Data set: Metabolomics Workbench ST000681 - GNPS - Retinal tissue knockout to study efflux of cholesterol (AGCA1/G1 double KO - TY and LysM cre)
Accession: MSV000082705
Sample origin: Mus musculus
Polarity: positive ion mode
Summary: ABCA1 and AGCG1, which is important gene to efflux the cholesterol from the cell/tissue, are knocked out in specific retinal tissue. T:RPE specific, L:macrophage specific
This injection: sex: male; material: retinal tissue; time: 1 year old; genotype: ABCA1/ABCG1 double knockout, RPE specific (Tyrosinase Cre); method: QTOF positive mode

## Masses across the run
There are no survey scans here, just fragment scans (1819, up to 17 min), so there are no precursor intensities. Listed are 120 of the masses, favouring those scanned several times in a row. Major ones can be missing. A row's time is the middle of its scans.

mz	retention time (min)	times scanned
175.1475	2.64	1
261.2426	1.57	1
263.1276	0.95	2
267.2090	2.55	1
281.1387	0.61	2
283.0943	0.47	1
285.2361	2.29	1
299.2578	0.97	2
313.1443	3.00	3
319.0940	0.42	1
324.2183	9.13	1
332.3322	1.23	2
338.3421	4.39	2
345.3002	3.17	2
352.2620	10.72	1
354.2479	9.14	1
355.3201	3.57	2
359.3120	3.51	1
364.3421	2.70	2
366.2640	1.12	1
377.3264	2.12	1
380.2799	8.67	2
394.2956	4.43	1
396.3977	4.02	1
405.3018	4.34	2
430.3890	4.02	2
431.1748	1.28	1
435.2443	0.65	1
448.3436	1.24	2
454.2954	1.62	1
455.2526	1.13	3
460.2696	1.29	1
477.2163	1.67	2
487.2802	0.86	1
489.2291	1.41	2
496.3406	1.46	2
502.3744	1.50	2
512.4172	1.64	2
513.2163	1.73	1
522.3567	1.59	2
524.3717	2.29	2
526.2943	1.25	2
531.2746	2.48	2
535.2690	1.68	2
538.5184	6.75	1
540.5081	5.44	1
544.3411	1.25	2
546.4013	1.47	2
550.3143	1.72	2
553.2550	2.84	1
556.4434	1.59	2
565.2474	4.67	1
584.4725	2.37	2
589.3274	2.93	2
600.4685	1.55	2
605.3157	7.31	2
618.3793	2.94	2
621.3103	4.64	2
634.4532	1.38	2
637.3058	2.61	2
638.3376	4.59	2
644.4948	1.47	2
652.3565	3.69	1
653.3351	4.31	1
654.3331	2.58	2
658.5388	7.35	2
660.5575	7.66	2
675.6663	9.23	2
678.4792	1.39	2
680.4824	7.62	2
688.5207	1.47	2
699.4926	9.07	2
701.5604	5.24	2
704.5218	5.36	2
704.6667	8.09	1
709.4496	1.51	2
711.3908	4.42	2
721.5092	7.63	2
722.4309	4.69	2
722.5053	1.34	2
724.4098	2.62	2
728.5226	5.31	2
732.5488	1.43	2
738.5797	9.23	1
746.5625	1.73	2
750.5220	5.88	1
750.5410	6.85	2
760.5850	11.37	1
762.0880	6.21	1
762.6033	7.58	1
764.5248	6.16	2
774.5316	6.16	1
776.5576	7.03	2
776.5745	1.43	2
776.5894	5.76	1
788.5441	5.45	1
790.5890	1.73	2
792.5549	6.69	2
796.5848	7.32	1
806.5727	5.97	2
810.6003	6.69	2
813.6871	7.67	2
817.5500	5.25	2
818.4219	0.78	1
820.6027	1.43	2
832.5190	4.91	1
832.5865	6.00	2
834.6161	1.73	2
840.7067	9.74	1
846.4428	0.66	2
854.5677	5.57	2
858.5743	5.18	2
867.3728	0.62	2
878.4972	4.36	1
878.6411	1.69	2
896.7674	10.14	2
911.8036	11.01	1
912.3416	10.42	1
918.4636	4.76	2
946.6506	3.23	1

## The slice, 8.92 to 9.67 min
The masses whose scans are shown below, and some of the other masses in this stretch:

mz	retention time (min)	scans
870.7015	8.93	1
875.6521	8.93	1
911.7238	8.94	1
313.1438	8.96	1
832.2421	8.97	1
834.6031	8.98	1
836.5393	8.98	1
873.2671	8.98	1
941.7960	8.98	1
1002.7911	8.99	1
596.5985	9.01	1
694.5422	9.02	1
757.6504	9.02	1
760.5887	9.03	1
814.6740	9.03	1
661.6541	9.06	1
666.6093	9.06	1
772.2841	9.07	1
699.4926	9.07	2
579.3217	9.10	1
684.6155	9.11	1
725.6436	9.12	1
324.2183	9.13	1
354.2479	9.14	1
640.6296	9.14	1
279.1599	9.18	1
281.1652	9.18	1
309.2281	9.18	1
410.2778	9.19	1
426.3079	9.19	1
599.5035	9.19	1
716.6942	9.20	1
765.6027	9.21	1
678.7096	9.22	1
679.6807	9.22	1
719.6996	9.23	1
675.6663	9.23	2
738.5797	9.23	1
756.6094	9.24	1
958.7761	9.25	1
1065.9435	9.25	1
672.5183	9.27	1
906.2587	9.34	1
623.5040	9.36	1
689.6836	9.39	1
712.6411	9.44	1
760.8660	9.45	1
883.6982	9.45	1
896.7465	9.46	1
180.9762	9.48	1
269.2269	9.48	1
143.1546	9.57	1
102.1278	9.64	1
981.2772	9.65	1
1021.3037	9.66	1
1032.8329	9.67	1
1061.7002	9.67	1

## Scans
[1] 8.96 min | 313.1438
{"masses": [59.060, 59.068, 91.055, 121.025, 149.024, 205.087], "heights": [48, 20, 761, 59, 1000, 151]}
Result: Likely Benzyl butyl phthalate, CCCCOC(=O)c1ccccc1C(=O)OCc1ccccc1 or a close isomer (C19H20O4, [M+H]+). (p = 0.81).
Ranked candidates for C19H20O4 [M+H]+:
- 0.45 Benzyl butyl phthalate, CCCCOC(=O)c1ccccc1C(=O)OCc1ccccc1
- 0.55 something else
Annotated peaks:
- m/z 91.055 C7H7+
- m/z 149.024 C8H5O3+
- m/z 205.087 C12H13O3+

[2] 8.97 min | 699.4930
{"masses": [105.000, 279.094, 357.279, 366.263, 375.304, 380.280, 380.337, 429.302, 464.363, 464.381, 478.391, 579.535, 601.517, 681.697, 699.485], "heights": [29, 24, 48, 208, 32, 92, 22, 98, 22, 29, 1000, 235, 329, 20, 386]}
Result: A weak lead: PA 34:0, C37H73O8P, [M+Na]+. Another ion of the same compound would help confirm this. (p = 0.56).
Annotated peaks:
- m/z 579.535 C35H72NaO4+
- m/z 601.517 C37H70NaO4+ loss of H3PO4

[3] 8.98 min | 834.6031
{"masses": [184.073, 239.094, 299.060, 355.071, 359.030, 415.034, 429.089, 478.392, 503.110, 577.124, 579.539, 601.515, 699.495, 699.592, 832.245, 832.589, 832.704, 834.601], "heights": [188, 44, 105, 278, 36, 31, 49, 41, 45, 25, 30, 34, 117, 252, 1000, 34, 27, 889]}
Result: Tentative composition C48H85NO8P+.

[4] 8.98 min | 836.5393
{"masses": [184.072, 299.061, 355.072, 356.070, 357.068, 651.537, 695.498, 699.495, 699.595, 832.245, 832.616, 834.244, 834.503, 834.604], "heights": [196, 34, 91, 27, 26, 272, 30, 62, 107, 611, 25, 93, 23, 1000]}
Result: Tentative composition C46H79NO10P+. A better scan would help confirm this. Much of the strong signal is not assigned to this ion.

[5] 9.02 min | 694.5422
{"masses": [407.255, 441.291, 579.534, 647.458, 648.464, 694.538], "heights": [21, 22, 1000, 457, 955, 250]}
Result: Tentative composition C37H77NO8P+. A better scan would help confirm this. Much of the strong signal is not assigned to this ion.

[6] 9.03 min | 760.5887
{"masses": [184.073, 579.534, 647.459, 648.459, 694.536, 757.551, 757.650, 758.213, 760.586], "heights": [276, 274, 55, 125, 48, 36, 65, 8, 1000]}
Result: phosphatidylcholine; PC 34:1; C42H82NO8P; [M+H]+. Sum composition; the individual chains are not resolved.
Annotated peaks:
- m/z 184.073 C5H15NO4P+
- m/z 579.534 C37H71O4+
- m/z 647.459 C35H68O8P+
- m/z 648.459 C34H67NO8P+
- m/z 694.536 C37H77NO8P+ loss of C5H6
- m/z 760.586 precursor

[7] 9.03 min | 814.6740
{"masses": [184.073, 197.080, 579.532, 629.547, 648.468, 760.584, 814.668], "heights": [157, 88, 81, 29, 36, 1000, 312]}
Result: Tentative composition C54H88NO4+. A better scan would help confirm this. Much of the strong signal is not assigned to this ion.

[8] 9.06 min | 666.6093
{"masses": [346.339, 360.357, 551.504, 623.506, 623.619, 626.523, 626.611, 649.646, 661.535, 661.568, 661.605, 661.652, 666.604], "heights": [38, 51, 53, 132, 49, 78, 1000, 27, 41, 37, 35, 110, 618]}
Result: Reads as inorganic or metal-containing ion. (p = 0.80)

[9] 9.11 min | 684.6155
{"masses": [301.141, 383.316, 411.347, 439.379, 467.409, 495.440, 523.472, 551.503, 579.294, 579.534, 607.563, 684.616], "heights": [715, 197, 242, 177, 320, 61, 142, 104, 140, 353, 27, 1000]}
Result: [M+NH4]+ of TG 38:0, C41H78O6 (rule-based lipid annotation). Only the total of carbons and double bonds is known.
Annotated peaks:
- m/z 383.316 C23H43O4+
- m/z 411.347 C25H47O4+
- m/z 439.379 C27H51O4+
- m/z 467.409 C29H55O4+
- m/z 495.440 C31H59O4+
- m/z 523.472 C33H63O4+
- m/z 551.503 C35H67O4+
- m/z 579.534 C37H71O4+
- m/z 684.616 precursor

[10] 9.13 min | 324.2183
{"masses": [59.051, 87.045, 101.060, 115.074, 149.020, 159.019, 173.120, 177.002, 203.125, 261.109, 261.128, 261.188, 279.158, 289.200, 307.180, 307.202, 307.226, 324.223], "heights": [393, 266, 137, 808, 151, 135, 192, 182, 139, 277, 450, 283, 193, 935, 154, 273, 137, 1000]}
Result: By mass alone: 87.045 C4H7O2+.

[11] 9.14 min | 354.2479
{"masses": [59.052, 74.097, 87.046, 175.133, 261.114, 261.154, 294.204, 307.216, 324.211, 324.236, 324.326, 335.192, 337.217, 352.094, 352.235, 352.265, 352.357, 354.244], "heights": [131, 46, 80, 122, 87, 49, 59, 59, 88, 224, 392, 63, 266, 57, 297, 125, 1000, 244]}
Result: Tentative composition C16H36NO7+. The call may need more than this one scan. Much of the strong signal is not assigned to this ion.

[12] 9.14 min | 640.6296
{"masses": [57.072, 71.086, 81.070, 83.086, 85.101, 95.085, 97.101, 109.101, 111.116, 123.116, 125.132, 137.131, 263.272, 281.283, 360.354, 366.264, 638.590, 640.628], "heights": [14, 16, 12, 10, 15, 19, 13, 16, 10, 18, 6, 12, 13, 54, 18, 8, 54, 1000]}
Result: By mass alone: 125.132 C9H17+, 111.116 C8H15+, 97.101 C7H13+, 95.085 C7H11+, 85.101 C6H13+, 83.086 C6H11+, 81.070 C6H9+, 71.086 C5H11+.

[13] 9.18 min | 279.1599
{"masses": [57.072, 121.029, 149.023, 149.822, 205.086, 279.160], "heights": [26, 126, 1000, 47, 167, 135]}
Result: Likely Dibutyl phthalate, CCCCOC(=O)c1ccccc1C(=O)OCCCC or a close isomer (C16H22O4, [M+H]+). (p = 0.81). Likely class: Benzene and substituted derivatives.
Annotated peaks:
- m/z 121.029 C7H5O2+
- m/z 149.023 C8H5O3+
- m/z 205.086 C12H13O3+ loss of C4H10O
- m/z 279.160 precursor

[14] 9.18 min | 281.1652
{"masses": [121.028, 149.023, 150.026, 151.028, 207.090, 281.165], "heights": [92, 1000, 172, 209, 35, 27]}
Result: Tentatively Dibutyl phthalate, CCCCOC(=O)c1ccccc1C(=O)OCCCC or a related isomer (C16H22O4, [M+H]+). The selected precursor is its M+2 isotope peak. (p = 0.66)

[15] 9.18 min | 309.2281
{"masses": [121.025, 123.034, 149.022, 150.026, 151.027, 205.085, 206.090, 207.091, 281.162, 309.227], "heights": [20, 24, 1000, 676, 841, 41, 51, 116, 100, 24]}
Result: Tentative composition C15H33O6+. The call may need more than this one scan. Much of the strong signal is not assigned to this ion.

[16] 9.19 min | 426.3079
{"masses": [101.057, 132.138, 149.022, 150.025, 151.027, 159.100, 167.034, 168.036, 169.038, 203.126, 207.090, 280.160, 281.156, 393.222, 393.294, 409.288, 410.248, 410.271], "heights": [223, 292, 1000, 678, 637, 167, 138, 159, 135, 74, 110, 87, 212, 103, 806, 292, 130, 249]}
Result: By mass alone: 132.138 C7H18NO+.

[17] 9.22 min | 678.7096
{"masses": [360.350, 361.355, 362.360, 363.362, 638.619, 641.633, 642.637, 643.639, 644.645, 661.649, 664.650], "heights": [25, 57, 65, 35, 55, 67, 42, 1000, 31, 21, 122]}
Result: Reads as inorganic or metal-containing ion. (p = 0.80)

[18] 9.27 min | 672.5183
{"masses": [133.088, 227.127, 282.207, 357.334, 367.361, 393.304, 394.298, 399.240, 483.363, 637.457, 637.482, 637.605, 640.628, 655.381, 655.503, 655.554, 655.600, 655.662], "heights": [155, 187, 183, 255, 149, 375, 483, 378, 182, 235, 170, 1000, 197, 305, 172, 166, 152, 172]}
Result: Neutral losses: H2O + NH3 to 637.482.

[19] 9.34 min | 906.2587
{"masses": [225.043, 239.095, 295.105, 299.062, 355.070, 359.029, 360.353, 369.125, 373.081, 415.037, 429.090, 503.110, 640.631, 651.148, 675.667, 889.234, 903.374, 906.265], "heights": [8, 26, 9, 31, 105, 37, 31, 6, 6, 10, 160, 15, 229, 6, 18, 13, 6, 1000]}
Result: Reads as siloxane background ion. A better scan would help confirm this. (p = 0.93)

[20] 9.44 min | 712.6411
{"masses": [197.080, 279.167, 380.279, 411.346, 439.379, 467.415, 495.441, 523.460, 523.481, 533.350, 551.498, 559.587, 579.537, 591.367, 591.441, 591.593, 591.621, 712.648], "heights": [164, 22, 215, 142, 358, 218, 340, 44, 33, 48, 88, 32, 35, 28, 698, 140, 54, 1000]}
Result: Tentative composition C43H86NO6+. (p = 0.75). Likely class: Glycerolipids.
Annotated peaks:
- m/z 197.080 C10H13O4+
- m/z 380.279 C22H38NO4+
- m/z 411.346 C25H47O4+
- m/z 439.379 C27H51O4+
- m/z 495.441 C31H59O4+
- m/z 712.648 precursor

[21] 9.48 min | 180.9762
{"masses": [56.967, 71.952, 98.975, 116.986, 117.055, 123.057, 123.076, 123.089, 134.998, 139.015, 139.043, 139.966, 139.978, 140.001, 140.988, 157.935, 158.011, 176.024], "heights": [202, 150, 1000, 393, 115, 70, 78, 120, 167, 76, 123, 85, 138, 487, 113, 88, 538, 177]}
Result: Likely iron adduct ion: FeC7H9S+. (p = 0.77)

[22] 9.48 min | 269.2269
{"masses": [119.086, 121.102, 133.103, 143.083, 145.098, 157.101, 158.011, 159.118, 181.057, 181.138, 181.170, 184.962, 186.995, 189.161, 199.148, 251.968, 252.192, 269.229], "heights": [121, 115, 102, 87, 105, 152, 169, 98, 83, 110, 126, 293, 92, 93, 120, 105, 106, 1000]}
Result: By mass alone: 159.118 C12H15+, 121.102 C9H13+, 119.086 C9H11+.

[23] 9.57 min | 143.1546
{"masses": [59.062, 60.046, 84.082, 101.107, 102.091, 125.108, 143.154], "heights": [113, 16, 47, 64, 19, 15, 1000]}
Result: C8H19N2+; most likely C8H18N2 as [M+H]+. No structure assigned.

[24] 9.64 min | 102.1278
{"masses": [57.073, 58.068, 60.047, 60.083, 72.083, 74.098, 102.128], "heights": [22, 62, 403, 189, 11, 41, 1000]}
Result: Tentative composition C6H16N+.

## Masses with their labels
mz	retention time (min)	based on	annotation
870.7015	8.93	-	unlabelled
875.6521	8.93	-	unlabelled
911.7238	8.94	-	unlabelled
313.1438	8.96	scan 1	likely Benzyl butyl phthalate or an isomer, C19H20O4 [M+H]+, usually a lab contaminant
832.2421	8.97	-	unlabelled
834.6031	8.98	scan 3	tentatively C48H85NO8P+
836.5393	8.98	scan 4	tentatively C46H79NO10P+ (the spectrum may be mixed)
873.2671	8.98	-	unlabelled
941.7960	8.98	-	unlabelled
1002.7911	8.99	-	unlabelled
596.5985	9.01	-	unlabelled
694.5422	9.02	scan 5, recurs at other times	tentatively C37H77NO8P+ (the spectrum may be mixed) (perhaps background, or a peak's tail)
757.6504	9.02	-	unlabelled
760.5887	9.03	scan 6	PC 34:1, C42H82NO8P [M+H]+
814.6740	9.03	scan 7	tentatively C54H88NO4+ (the spectrum may be mixed)
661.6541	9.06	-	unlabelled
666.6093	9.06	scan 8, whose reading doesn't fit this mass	unlabelled
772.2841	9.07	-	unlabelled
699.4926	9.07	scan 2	tentatively PA 34:0, C37H73O8P [M+Na]+
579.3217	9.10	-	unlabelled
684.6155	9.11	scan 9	TG 38:0, C41H78O6 [M+NH4]+
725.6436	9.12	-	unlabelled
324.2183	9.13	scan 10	unlabelled
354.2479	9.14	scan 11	tentatively C16H36NO7+ (the spectrum may be mixed)
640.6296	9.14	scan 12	unlabelled
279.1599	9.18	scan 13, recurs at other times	likely Dibutyl phthalate or an isomer, C16H22O4 [M+H]+, usually a lab contaminant (perhaps background, or a peak's tail)
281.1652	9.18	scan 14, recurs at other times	perhaps an isotope peak of C16H23O4+ (perhaps background, or a peak's tail)
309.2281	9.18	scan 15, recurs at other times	tentatively C15H33O6+ (the spectrum may be mixed) (perhaps background, or a peak's tail)
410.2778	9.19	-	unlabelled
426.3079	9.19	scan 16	unlabelled
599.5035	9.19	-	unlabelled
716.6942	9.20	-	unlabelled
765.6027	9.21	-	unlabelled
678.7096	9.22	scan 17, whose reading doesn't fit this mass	unlabelled
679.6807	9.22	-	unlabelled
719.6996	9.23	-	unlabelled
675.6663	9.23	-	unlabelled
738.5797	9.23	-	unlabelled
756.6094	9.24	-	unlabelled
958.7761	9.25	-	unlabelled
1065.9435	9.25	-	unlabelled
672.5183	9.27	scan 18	unlabelled
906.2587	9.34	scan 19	probably a siloxane background ion
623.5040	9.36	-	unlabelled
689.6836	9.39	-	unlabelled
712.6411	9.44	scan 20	tentatively C43H86NO6+
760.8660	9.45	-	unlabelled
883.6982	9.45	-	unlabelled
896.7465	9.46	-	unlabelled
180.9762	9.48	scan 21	probably an iron adduct ion
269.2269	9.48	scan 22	unlabelled
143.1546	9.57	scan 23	probably C8H18N2 [M+H]+
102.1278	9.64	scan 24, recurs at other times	tentatively C6H16N+ (perhaps background, or a peak's tail)
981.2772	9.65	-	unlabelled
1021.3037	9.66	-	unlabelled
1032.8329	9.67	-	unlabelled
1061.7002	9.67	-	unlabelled